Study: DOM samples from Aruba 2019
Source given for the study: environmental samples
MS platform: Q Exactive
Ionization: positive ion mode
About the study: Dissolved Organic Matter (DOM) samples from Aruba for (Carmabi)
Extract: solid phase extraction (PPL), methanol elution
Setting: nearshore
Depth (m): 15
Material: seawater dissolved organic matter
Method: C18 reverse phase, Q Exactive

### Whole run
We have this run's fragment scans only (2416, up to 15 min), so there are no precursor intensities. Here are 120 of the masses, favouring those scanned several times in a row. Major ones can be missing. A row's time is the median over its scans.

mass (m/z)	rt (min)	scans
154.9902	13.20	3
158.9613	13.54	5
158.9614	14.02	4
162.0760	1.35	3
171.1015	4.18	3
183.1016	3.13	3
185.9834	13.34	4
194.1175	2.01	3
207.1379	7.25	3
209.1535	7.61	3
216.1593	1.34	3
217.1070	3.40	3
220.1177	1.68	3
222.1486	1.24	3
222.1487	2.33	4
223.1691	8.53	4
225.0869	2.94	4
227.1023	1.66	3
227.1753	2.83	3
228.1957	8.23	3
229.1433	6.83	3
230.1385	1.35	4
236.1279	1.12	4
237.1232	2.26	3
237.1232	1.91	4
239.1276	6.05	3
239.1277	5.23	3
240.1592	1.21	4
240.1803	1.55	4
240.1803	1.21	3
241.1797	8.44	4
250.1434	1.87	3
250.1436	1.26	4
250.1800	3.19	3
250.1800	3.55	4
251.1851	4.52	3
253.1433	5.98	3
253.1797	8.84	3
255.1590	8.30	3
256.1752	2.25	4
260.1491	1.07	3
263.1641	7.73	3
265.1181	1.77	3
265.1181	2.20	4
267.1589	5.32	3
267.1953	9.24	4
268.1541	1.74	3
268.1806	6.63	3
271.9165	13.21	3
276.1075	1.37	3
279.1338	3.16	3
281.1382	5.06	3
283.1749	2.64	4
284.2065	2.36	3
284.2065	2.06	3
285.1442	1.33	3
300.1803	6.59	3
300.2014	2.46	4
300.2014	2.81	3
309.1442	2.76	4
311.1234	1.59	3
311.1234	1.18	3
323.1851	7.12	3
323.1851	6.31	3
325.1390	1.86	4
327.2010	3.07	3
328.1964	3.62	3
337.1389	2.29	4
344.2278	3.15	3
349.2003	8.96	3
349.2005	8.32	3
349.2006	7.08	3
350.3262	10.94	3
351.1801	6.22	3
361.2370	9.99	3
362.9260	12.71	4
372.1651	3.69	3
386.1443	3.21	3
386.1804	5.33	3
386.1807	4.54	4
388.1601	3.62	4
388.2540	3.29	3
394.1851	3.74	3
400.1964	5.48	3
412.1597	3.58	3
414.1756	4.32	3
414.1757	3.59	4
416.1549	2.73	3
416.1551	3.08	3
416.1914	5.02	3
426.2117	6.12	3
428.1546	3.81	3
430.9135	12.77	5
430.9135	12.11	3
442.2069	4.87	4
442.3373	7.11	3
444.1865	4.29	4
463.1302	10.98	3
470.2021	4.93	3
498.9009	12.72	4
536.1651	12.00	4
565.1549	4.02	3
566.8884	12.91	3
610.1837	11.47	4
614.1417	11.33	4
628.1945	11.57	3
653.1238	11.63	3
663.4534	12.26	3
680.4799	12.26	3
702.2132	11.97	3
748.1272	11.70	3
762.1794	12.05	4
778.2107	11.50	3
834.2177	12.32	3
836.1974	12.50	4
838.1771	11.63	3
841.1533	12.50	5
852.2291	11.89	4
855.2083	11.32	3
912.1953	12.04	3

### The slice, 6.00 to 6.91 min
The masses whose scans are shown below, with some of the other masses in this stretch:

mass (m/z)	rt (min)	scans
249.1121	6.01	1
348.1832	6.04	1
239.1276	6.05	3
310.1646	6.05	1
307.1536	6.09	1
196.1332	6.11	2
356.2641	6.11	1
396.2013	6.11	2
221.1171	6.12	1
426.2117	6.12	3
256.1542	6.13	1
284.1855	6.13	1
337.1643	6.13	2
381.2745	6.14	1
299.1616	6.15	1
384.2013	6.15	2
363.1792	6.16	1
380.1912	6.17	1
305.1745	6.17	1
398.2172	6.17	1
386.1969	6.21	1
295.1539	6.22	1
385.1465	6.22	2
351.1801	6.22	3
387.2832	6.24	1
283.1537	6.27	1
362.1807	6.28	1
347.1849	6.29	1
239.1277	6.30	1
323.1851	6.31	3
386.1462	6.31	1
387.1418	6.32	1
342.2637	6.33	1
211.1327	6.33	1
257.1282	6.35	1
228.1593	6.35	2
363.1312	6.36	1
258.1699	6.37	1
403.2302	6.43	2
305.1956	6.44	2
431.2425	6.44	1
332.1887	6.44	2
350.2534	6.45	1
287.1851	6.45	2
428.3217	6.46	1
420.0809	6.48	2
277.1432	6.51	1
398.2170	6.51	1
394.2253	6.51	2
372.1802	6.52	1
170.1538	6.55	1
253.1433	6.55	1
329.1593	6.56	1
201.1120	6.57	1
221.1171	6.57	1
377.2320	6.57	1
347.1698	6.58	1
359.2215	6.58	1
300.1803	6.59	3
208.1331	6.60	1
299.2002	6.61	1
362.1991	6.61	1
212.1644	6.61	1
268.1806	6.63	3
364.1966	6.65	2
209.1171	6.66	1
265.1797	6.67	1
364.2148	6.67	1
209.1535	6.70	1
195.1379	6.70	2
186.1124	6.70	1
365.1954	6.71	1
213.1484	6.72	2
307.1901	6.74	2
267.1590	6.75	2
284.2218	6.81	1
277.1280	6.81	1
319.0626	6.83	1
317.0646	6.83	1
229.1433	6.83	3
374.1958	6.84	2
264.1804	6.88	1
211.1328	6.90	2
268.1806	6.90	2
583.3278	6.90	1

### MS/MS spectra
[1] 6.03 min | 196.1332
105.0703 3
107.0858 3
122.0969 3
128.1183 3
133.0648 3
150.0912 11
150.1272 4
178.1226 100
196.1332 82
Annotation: Ion formula C11H18NO2+; adduct and structure open. Confidence 1.00.
Assigned peaks:
196.1332 C11H18NO2+ precursor
178.1226 C11H16NO+ (loss of H2O)
150.0912 C9H12NO+ (loss of C2H6O)

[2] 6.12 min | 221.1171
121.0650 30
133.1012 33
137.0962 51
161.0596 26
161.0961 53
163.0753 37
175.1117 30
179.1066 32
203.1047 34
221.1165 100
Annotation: Ion formula C13H17O3+; adduct and structure open. Confidence 1.00.
Assigned peaks:
221.1165 C13H17O3+ precursor
179.1066 C11H15O2+ (loss of C2H2O)
175.1117 C12H15O+ (loss of CH2O2)
163.0753 C10H11O2+ (loss of C3H6O)
161.0961 C11H13O+ (loss of C2H4O2)
161.0596 C10H9O2+ (loss of C3H8O)
137.0962 C9H13O+ (loss of C4H4O2)
133.1012 C10H13+ (loss of C3H4O3)
121.0650 C8H9O+

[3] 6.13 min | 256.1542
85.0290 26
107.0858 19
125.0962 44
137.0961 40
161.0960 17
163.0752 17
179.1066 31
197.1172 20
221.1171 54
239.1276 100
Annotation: Ion formula C13H22NO4+; adduct and structure open. Confidence 1.00.
Assigned peaks:
239.1276 C13H19O4+ (loss of NH3)
221.1171 C13H17O3+ (loss of H2O + NH3)
197.1172 C11H17O3+ (loss of C2H5NO)
179.1066 C11H15O2+ (loss of C2H7NO2)
163.0752 C10H11O2+
161.0960 C11H13O+
137.0961 C9H13O+
125.0962 C8H13O+
107.0858 C8H11+
85.0290 C4H5O2+

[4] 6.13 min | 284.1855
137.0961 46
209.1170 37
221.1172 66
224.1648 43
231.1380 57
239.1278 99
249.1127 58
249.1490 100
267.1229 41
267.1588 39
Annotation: Ion formula C15H26NO4+; adduct and structure open. Confidence 0.94.
Assigned peaks:
267.1588 C15H23O4+ (loss of NH3)
249.1490 C15H21O3+ (loss of H2O + NH3)
239.1278 C13H19O4+ (loss of C2H7N)
231.1380 C15H19O2+ (loss of 2 H2O + NH3)
224.1648 C13H22NO2+ (loss of C2H4O2)
221.1172 C13H17O3+
209.1170 C12H17O3+ (loss of C3H9NO)
137.0961 C9H13O+

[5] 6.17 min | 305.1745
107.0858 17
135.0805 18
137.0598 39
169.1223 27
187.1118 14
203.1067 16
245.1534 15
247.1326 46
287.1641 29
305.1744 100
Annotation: Ion formula C18H25O4+; adduct and structure open. Confidence 0.99.
Assigned peaks:
305.1744 C18H25O4+ precursor
287.1641 C18H23O3+ (loss of H2O)
247.1326 C15H19O3+ (loss of C3H6O)
245.1534 C16H21O2+ (loss of C2H4O2)
203.1067 C13H15O2+
187.1118 C13H15O+
169.1223 C10H17O2+
137.0598 C8H9O2+
135.0805 C9H11O+
107.0858 C8H11+

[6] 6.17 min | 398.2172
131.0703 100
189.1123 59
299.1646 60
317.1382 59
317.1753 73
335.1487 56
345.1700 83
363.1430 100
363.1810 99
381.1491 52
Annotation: Ion C20H32NO7+, likely [M+NH4]+ of C20H28O7; structure open. Confidence 0.97.
Assigned peaks:
363.1810 C20H27O6+ (loss of H2O + NH3)
345.1700 C20H25O5+ (loss of 2 H2O + NH3)
335.1487 C18H23O6+
317.1753 C19H25O4+
317.1382 C18H21O5+
299.1646 C19H23O3+
189.1123 C9H17O4+
131.0703 C6H11O3+

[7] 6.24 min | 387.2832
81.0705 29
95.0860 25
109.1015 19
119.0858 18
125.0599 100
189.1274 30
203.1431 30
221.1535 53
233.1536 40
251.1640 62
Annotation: Fragments with one fitting formula: 125.0599 C7H9O2+, 119.0858 C9H11+, 109.1015 C8H13+, 95.0860 C7H11+, 81.0705 C6H9+. No confident formula. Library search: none.

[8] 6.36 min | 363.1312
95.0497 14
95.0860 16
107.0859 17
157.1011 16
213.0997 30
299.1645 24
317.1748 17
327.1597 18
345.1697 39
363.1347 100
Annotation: Fragments with one fitting formula: 157.1011 C12H13+, 107.0859 C8H11+, 95.0860 C7H11+, 95.0497 C6H7O+. No confident formula. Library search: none.

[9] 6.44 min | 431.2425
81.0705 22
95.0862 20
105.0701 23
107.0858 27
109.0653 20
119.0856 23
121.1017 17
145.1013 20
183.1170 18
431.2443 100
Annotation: Ion C25H35O6+, likely [M+H]+ of C25H34O6; structure open. Confidence 0.84.
Structure candidates for C25H34O6 [M+H]+, most likely first:
COC1(C)OC2C(C)=CCC3C(C(C)C)=CC(=O)OC3(C)CCC(C)=C3OC(=O)C1C32, p=0.18
other, p=0.82
Assigned peaks:
431.2443 C25H35O6+ precursor
183.1170 C14H15+
145.1013 C11H13+
121.1017 C9H13+
119.0856 C9H11+
109.0653 C7H9O+
107.0858 C8H11+
105.0701 C8H9+
95.0862 C7H11+
81.0705 C6H9+

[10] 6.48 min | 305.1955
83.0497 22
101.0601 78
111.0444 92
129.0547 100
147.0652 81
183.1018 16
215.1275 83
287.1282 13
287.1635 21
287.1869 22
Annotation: Ion C15H29O6+, likely [M+H]+ of C15H28O6; structure open. Confidence 0.95. Class: Fatty Acyls.
Assigned peaks:
215.1275 C11H19O4+ (loss of C4H10O2)
147.0652 C6H11O4+
129.0547 C6H9O3+
111.0444 C6H7O2+
101.0601 C5H9O2+
83.0497 C5H7O+

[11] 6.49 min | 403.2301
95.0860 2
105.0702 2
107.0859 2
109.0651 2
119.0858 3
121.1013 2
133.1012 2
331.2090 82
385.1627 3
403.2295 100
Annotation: Ion C18H36NaO8+, likely [M+Na]+ of C18H36O8; structure open. Confidence 0.92. Class: Carboxylic acids and derivatives.
Structure candidates for C18H36O8 [M+Na]+, most likely first:
CCC(C)COCCOCCOCCOCCOCCOCCC(=O)O, p=0.27
CCCCCOCCOCCOCCOCCOCCOCCC(=O)O, p=0.22
CC(O)COC(C)COC(C)COC(C)COC(C)COCCC(=O)O, p=0.05
other, p=0.46
Assigned peaks:
403.2295 C18H36NaO8+ precursor
331.2090 C15H32NaO6+ (loss of C3H4O2)

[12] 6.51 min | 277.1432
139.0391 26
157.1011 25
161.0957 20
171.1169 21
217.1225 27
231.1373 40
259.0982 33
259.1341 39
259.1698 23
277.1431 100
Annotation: Ion formula C16H21O4+; adduct and structure open. Confidence 0.98.
Assigned peaks:
277.1431 C16H21O4+ precursor
259.1341 C16H19O3+ (loss of H2O)
217.1225 C14H17O2+ (loss of C2H4O2)
171.1169 C13H15+
161.0957 C11H13O+
157.1011 C12H13+
139.0391 C7H7O3+

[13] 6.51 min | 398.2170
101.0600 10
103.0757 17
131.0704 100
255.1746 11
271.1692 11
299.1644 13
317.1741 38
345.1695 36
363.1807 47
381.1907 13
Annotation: Ion C20H32NO7+, likely [M+NH4]+ of C20H28O7; structure open. A better scan would help confirm this. Confidence 0.92.
Assigned peaks:
381.1907 C20H29O7+ (loss of NH3)
363.1807 C20H27O6+ (loss of H2O + NH3)
345.1695 C20H25O5+ (loss of 2 H2O + NH3)
299.1644 C19H23O3+
271.1692 C18H23O2+
255.1746 C18H23O+
131.0704 C6H11O3+
103.0757 C5H11O2+
101.0600 C5H9O2+

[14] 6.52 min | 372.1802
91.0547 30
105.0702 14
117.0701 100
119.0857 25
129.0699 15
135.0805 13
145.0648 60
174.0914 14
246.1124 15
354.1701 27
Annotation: Ion C21H26NO5+, likely [M+H]+ of C21H25NO5; structure open. Confidence 0.76.
Assigned peaks:
354.1701 C21H24NO4+ (loss of H2O)
246.1124 C14H16NO3+
174.0914 C11H12NO+
145.0648 C10H9O+
135.0805 C9H11O+
129.0699 C10H9+
119.0857 C9H11+
117.0701 C9H9+
105.0702 C8H9+
91.0547 C7H7+

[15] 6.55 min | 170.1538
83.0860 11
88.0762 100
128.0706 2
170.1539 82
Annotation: Ion C10H20NO+, likely [M+H]+ of C10H19NO; structure open. Confidence 0.76.
Assigned peaks:
170.1539 C10H20NO+ precursor
88.0762 C4H10NO+ (loss of C6H10)
83.0860 C6H11+ (loss of C4H9NO)

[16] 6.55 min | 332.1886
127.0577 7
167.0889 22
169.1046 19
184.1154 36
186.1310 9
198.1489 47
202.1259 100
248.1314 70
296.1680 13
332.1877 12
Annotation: Ion C16H30NO4S+, likely [M+H]+ of C16H29NO4S; structure open. Confidence 0.89.
Assigned peaks:
332.1877 C16H30NO4S+ precursor
296.1680 C16H26NO2S+ (loss of 2 H2O)
248.1314 C11H22NO3S+ (loss of C5H8O)
202.1259 C10H20NOS+
198.1489 C11H20NO2+
186.1310 C10H20NS+
184.1154 C10H18NS+
169.1046 C10H17S+
167.0889 C10H15S+
127.0577 C7H11S+

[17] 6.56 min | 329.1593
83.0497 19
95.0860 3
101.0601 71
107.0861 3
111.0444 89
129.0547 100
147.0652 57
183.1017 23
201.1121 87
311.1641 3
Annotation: Ion formula C16H25O7+; adduct and structure open. Confidence 0.99.
Structure candidates for C16H26O8 [M+H-H2O]+, most likely first:
6-[4-(5-carboxypentanoyloxy)butoxy]-6-oxohexanoic acid, O=C(O)CCCCC(=O)OCCCCOC(=O)CCCCC(=O)O, p=0.31
6-[3-(5-carboxypentanoyloxy)butoxy]-6-oxohexanoic acid, CC(CCOC(=O)CCCCC(=O)O)OC(=O)CCCCC(=O)O, p=0.12
CC(COC(=O)CCCCC(=O)O)COC(=O)CCCCC(=O)O, p=0.12
other, p=0.45
Assigned peaks:
201.1121 C10H17O4+
183.1017 C10H15O3+
147.0652 C6H11O4+
129.0547 C6H9O3+
111.0444 C6H7O2+
101.0601 C5H9O2+
83.0497 C5H7O+

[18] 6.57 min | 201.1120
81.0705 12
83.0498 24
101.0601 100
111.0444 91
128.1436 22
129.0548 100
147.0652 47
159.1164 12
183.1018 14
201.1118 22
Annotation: Ion formula C10H17O4+; adduct and structure open. Confidence 1.00.
Assigned peaks:
201.1118 C10H17O4+ precursor
183.1018 C10H15O3+ (loss of H2O)
147.0652 C6H11O4+ (loss of C4H6)
129.0548 C6H9O3+ (loss of C4H8O)
111.0444 C6H7O2+ (loss of C4H10O2)
101.0601 C5H9O2+
83.0498 C5H7O+
81.0705 C6H9+

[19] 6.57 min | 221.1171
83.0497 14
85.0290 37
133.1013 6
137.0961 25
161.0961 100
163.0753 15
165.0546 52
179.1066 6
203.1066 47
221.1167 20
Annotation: Ion formula C13H17O3+; adduct and structure open. Confidence 1.00.
Assigned peaks:
221.1167 C13H17O3+ precursor
203.1066 C13H15O2+ (loss of H2O)
179.1066 C11H15O2+ (loss of C2H2O)
165.0546 C9H9O3+ (loss of C4H8)
163.0753 C10H11O2+ (loss of C3H6O)
161.0961 C11H13O+ (loss of C2H4O2)
137.0961 C9H13O+ (loss of C4H4O2)
133.1013 C10H13+ (loss of C3H4O3)
85.0290 C4H5O2+
83.0497 C5H7O+

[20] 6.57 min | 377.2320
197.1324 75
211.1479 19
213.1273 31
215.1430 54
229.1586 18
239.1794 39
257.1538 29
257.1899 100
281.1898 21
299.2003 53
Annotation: Ion formula C22H33O5+; adduct and structure open. Confidence 1.00.
Assigned peaks:
299.2003 C20H27O2+ (loss of C2H6O3)
281.1898 C20H25O+
257.1899 C18H25O+
257.1538 C17H21O2+
239.1794 C18H23+
229.1586 C16H21O+
215.1430 C15H19O+
213.1273 C15H17O+
211.1479 C16H19+
197.1324 C15H17+

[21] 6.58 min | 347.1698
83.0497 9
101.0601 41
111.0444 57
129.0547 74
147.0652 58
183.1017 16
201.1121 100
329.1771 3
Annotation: Ion C16H27O8+, likely [M+H]+ of C16H26O8; structure open. Confidence 0.92.
Structure candidates for C16H26O8 [M+H]+, most likely first:
6-[4-(5-carboxypentanoyloxy)butoxy]-6-oxohexanoic acid, O=C(O)CCCCC(=O)OCCCCOC(=O)CCCCC(=O)O, p=0.46
6-[3-(5-carboxypentanoyloxy)butoxy]-6-oxohexanoic acid, CC(CCOC(=O)CCCCC(=O)O)OC(=O)CCCCC(=O)O, p=0.15
CC(COC(=O)CCCCC(=O)O)COC(=O)CCCCC(=O)O, p=0.05
other, p=0.34
Assigned peaks:
201.1121 C10H17O4+
183.1017 C10H15O3+
147.0652 C6H11O4+
129.0547 C6H9O3+
111.0444 C6H7O2+
101.0601 C5H9O2+
83.0497 C5H7O+

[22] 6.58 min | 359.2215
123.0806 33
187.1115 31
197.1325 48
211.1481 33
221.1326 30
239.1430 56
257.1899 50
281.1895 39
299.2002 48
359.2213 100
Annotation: Ion formula C22H31O4+; adduct and structure open. Confidence 1.00.
Assigned peaks:
359.2213 C22H31O4+ precursor
299.2002 C20H27O2+ (loss of C2H4O2)
281.1895 C20H25O+ (loss of C2H6O3)
257.1899 C18H25O+
239.1430 C17H19O+
211.1481 C16H19+
197.1325 C15H17+
187.1115 C13H15O+
123.0806 C8H11O+

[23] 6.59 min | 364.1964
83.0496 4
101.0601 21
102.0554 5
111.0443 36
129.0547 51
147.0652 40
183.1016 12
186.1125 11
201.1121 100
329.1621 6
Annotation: Comes out with scan 21, and the two masses fit one molecule, C16H26O8, as [M+H]+ there and [M+NH4]+ here. That would make the ion C16H30NO8+.
Assigned peaks:
201.1121 C10H17O4+
186.1125 C9H16NO3+
183.1016 C10H15O3+
147.0652 C6H11O4+
129.0547 C6H9O3+
111.0443 C6H7O2+
101.0601 C5H9O2+
83.0496 C5H7O+

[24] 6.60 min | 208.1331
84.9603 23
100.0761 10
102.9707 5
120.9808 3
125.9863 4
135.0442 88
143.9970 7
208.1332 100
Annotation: Ion formula C12H18NO2+; adduct and structure open. Confidence 1.00. Class: Benzene and substituted derivatives.
Assigned peaks:
208.1332 C12H18NO2+ precursor
135.0442 C8H7O2+ (loss of C4H11N)
100.0761 C5H10NO+

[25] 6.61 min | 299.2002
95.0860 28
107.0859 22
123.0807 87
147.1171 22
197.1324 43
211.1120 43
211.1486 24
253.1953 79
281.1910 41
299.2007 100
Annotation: Ion formula C20H27O2+; adduct and structure open. Confidence 1.00.
Assigned peaks:
299.2007 C20H27O2+ precursor
281.1910 C20H25O+ (loss of H2O)
253.1953 C19H25+ (loss of CH2O2)
211.1486 C16H19+ (loss of C4H8O2)
211.1120 C15H15O+ (loss of C5H12O)
197.1324 C15H17+
147.1171 C11H15+
123.0807 C8H11O+
107.0859 C8H11+
95.0860 C7H11+

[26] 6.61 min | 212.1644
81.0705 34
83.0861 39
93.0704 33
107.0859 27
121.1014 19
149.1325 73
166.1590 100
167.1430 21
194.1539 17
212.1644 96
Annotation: Ion formula C12H22NO2+; adduct and structure open. Confidence 1.00.
Assigned peaks:
212.1644 C12H22NO2+ precursor
194.1539 C12H20NO+ (loss of H2O)
167.1430 C11H19O+ (loss of CH3NO)
166.1590 C11H20N+ (loss of CH2O2)
149.1325 C11H17+ (loss of CH5NO2)
121.1014 C9H13+ (loss of C3H9NO2)
107.0859 C8H11+
93.0704 C7H9+
83.0861 C6H11+
81.0705 C6H9+

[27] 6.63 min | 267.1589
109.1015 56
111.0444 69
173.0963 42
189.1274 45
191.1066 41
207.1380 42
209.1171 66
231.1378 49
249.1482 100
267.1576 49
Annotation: Ion formula C15H23O4+; adduct and structure open. Confidence 1.00.
Assigned peaks:
267.1576 C15H23O4+ precursor
249.1482 C15H21O3+ (loss of H2O)
231.1378 C15H19O2+ (loss of 2 H2O)
209.1171 C12H17O3+ (loss of C3H6O)
207.1380 C13H19O2+ (loss of C2H4O2)
191.1066 C12H15O2+ (loss of C3H8O2)
189.1274 C13H17O+ (loss of C2H6O3)
173.0963 C12H13O+
111.0444 C6H7O2+
109.1015 C8H13+

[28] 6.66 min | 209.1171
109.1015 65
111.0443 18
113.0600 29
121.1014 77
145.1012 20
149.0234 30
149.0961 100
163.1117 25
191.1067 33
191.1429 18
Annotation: Ion formula C12H17O3+; adduct and structure open. Confidence 1.00.
Assigned peaks:
191.1067 C12H15O2+ (loss of H2O)
163.1117 C11H15O+ (loss of CH2O2)
149.0961 C10H13O+ (loss of C2H4O2)
145.1012 C11H13+ (loss of CH2O2 + H2O)
121.1014 C9H13+ (loss of C3H4O3)
113.0600 C6H9O2+ (loss of C6H8O)
111.0443 C6H7O2+ (loss of C6H10O)
109.1015 C8H13+

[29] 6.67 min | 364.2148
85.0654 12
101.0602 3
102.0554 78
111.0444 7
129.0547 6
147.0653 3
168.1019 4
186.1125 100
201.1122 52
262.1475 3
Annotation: Ion C17H34NO5S+, likely [M+H]+ of C17H33NO5S; structure open. Confidence 0.74.
Structure candidates for C17H33NO5S [M+H]+, most likely first:
CCCC(O)CC(SCC(C(=O)O)N(C)C(=O)CC(C)C)C(C)O, p=0.38
CCCC(O)CC(O)C(C)SCC(C(=O)O)N(C)C(=O)CC(C)C, p=0.12
other, p=0.50
Assigned peaks:
201.1122 C10H17O4+
186.1125 C9H16NO3+
168.1019 C9H14NO2+
129.0547 C6H9O3+
111.0444 C6H7O2+
102.0554 C4H8NO2+
85.0654 C5H9O+

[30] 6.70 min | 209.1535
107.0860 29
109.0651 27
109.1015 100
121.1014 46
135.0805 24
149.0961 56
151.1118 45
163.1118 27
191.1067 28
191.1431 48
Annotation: Ion formula C13H21O2+; adduct and structure open. Confidence 1.00.
Assigned peaks:
191.1431 C13H19O+ (loss of H2O)
163.1118 C11H15O+ (loss of C2H6O)
151.1118 C10H15O+ (loss of C3H6O)
149.0961 C10H13O+ (loss of C3H8O)
135.0805 C9H11O+ (loss of C4H10O)
121.1014 C9H13+ (loss of C4H8O2)
109.1015 C8H13+
109.0651 C7H9O+
107.0860 C8H11+

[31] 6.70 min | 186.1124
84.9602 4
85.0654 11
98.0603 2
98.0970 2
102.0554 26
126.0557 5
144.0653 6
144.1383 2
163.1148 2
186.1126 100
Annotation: Ion C9H16NO3+, likely [M+H]+ of C9H15NO3; structure open. Confidence 0.76.
Assigned peaks:
186.1126 C9H16NO3+ precursor
144.0653 C6H10NO3+ (loss of C3H6)
126.0557 C6H8NO2+ (loss of C3H8O)
102.0554 C4H8NO2+ (loss of C5H8O)
98.0970 C6H12N+ (loss of C3H4O3)
98.0603 C5H8NO+ (loss of C4H8O2)
85.0654 C5H9O+

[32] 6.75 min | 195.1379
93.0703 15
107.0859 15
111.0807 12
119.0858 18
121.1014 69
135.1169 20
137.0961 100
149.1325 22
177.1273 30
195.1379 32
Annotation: Ion formula C12H19O2+; adduct and structure open. Confidence 1.00.
Assigned peaks:
195.1379 C12H19O2+ precursor
177.1273 C12H17O+ (loss of H2O)
149.1325 C11H17+ (loss of CH2O2)
137.0961 C9H13O+ (loss of C3H6O)
135.1169 C10H15+ (loss of C2H4O2)
121.1014 C9H13+ (loss of C3H6O2)
119.0858 C9H11+ (loss of C3H8O2)
111.0807 C7H11O+ (loss of C5H8O)
107.0859 C8H11+ (loss of C4H8O2)
93.0703 C7H9+

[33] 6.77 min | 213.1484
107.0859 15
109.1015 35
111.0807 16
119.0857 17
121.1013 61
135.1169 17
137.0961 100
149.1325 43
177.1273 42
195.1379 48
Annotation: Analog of Loliolide (CC1(C)CC(O)CC2(C)OC(=O)C=C12); mass difference +16.0313, +CH4. Formula C12H20O3, [M+H]+. The scaffold is a hypothesis.
Assigned peaks:
195.1379 C12H19O2+ (loss of H2O)
177.1273 C12H17O+ (loss of 2 H2O)
149.1325 C11H17+ (loss of CH2O2 + H2O)
137.0961 C9H13O+ (loss of C3H8O2)
135.1169 C10H15+ (loss of C2H6O3)
121.1013 C9H13+ (loss of C3H8O3)
119.0857 C9H11+
111.0807 C7H11O+
109.1015 C8H13+
107.0859 C8H11+

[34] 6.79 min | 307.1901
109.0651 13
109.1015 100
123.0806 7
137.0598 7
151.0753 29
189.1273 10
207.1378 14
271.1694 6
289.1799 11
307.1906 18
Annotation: Ion formula C18H27O4+; adduct and structure open. Confidence 0.99.
Assigned peaks:
307.1906 C18H27O4+ precursor
289.1799 C18H25O3+ (loss of H2O)
271.1694 C18H23O2+ (loss of 2 H2O)
207.1378 C13H19O2+
189.1273 C13H17O+
151.0753 C9H11O2+
137.0598 C8H9O2+
123.0806 C8H11O+
109.1015 C8H13+
109.0651 C7H9O+

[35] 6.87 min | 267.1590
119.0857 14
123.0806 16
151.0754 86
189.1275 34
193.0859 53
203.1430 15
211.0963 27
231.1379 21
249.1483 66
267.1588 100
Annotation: Ion formula C15H23O4+; adduct and structure open. Confidence 1.00.
Assigned peaks:
267.1588 C15H23O4+ precursor
249.1483 C15H21O3+ (loss of H2O)
231.1379 C15H19O2+ (loss of 2 H2O)
211.0963 C11H15O4+ (loss of C4H8)
203.1430 C14H19O+ (loss of CH2O2 + H2O)
193.0859 C11H13O3+ (loss of C4H10O)
189.1275 C13H17O+ (loss of C2H6O3)
151.0754 C9H11O2+
123.0806 C8H11O+
119.0857 C9H11+

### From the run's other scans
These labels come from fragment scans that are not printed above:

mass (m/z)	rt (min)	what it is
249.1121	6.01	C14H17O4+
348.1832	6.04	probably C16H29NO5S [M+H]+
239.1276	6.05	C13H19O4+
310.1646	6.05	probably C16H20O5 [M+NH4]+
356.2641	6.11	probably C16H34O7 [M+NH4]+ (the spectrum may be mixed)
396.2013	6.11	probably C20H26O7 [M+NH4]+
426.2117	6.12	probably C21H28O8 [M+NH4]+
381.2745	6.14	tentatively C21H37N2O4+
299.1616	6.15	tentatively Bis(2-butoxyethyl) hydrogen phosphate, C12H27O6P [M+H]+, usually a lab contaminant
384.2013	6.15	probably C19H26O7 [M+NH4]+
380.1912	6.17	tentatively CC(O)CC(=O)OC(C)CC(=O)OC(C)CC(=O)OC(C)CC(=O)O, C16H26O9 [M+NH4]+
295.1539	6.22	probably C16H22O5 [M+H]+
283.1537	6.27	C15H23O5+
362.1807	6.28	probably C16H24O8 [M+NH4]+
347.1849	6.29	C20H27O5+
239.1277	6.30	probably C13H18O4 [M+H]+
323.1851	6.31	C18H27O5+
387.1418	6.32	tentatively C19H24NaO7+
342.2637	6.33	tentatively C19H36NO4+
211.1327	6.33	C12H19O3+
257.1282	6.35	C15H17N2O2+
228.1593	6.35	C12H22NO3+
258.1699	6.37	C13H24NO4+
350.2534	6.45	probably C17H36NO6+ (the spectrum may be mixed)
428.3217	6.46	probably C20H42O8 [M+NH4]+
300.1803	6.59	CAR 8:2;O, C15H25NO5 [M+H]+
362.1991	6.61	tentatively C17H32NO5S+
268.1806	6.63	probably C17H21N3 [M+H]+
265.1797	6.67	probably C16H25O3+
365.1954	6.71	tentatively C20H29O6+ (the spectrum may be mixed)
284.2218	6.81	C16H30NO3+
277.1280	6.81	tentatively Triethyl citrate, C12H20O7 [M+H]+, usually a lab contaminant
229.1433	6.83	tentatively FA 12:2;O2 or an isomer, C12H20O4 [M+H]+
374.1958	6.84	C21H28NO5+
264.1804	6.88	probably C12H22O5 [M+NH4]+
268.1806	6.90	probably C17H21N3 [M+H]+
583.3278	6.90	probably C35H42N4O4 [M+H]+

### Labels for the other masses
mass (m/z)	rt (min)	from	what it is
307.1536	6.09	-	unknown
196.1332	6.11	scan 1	C11H18NO2+
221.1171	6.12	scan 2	C13H17O3+
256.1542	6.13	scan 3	C13H22NO4+
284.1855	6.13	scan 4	C15H26NO4+
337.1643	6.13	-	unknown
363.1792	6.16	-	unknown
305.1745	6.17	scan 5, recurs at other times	C18H25O4+ (perhaps background, or a peak's tail)
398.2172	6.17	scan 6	probably C20H28O7 [M+NH4]+
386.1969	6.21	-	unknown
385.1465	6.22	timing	probably [M+Na]+ of the molecule that gives 380.1912 (C16H26O9)
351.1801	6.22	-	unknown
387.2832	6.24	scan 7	unknown
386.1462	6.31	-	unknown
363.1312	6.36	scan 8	unknown
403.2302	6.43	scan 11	probably C18H36O8 [M+Na]+
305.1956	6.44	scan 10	probably C15H28O6 [M+H]+
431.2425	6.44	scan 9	probably C25H34O6 [M+H]+
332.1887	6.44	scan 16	probably C16H29NO4S [M+H]+
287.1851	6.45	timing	probably [M+H-H2O]+ of the molecule that gives 305.1956 (C15H28O6)
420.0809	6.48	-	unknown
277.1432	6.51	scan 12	C16H21O4+
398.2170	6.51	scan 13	probably C20H28O7 [M+NH4]+
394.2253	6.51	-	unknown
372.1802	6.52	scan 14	probably C21H25NO5 [M+H]+
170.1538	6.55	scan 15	probably C10H19NO [M+H]+
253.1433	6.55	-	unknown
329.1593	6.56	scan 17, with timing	probably [M+H-H2O]+ of the molecule that gives 347.1698 (C16H26O8)
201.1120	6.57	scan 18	C10H17O4+
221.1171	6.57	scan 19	C13H17O3+
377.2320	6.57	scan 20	C22H33O5+
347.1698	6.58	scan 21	probably C16H26O8 [M+H]+
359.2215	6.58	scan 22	C22H31O4+
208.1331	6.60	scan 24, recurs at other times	C12H18NO2+ (perhaps background, or a peak's tail)
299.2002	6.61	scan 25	C20H27O2+
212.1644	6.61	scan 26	C12H22NO2+
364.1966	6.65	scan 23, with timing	probably [M+NH4]+ of the molecule that gives 347.1698 (C16H26O8)
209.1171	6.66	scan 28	C12H17O3+
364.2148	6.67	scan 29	probably C17H33NO5S [M+H]+
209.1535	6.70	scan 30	C13H21O2+
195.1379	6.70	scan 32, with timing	probably [M+H-H2O]+ of the molecule that gives 213.1484 (C12H20O3)
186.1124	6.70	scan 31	probably C9H15NO3 [M+H]+
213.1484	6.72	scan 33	probably C12H20O3 [M+H]+
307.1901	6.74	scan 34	C18H27O4+
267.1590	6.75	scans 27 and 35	C15H23O4+
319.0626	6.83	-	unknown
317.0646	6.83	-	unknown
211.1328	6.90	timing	probably [M+H-H2O]+ of the molecule that gives 229.1433 (tentatively FA 12:2;O2 or an isomer)

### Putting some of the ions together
- At 6.17 min, 2 masses probably come from one molecule, tentatively CC(O)CC(=O)OC(C)CC(=O)OC(C)CC(=O)OC(C)CC(=O)O (C16H26O9): 380.1912 [M+NH4]+ and 385.1465 [M+Na]+.
- At 6.44 min, 2 masses probably come from one molecule, C15H28O6: 305.1956 [M+H]+ and 287.1851 [M+H-H2O]+.
- At 6.58 min, 3 masses probably come from one molecule, C16H26O8: 347.1698 [M+H]+, 364.1966 [M+NH4]+ and 329.1593 [M+H-H2O]+.
- At 6.72 min, 2 masses probably come from one molecule, C12H20O3: 213.1484 [M+H]+ and 195.1379 [M+H-H2O]+.
- At 6.83 min, 2 masses probably come from one molecule, tentatively FA 12:2;O2 or an isomer (C12H20O4): 229.1433 [M+H]+ and 211.1328 [M+H-H2O]+.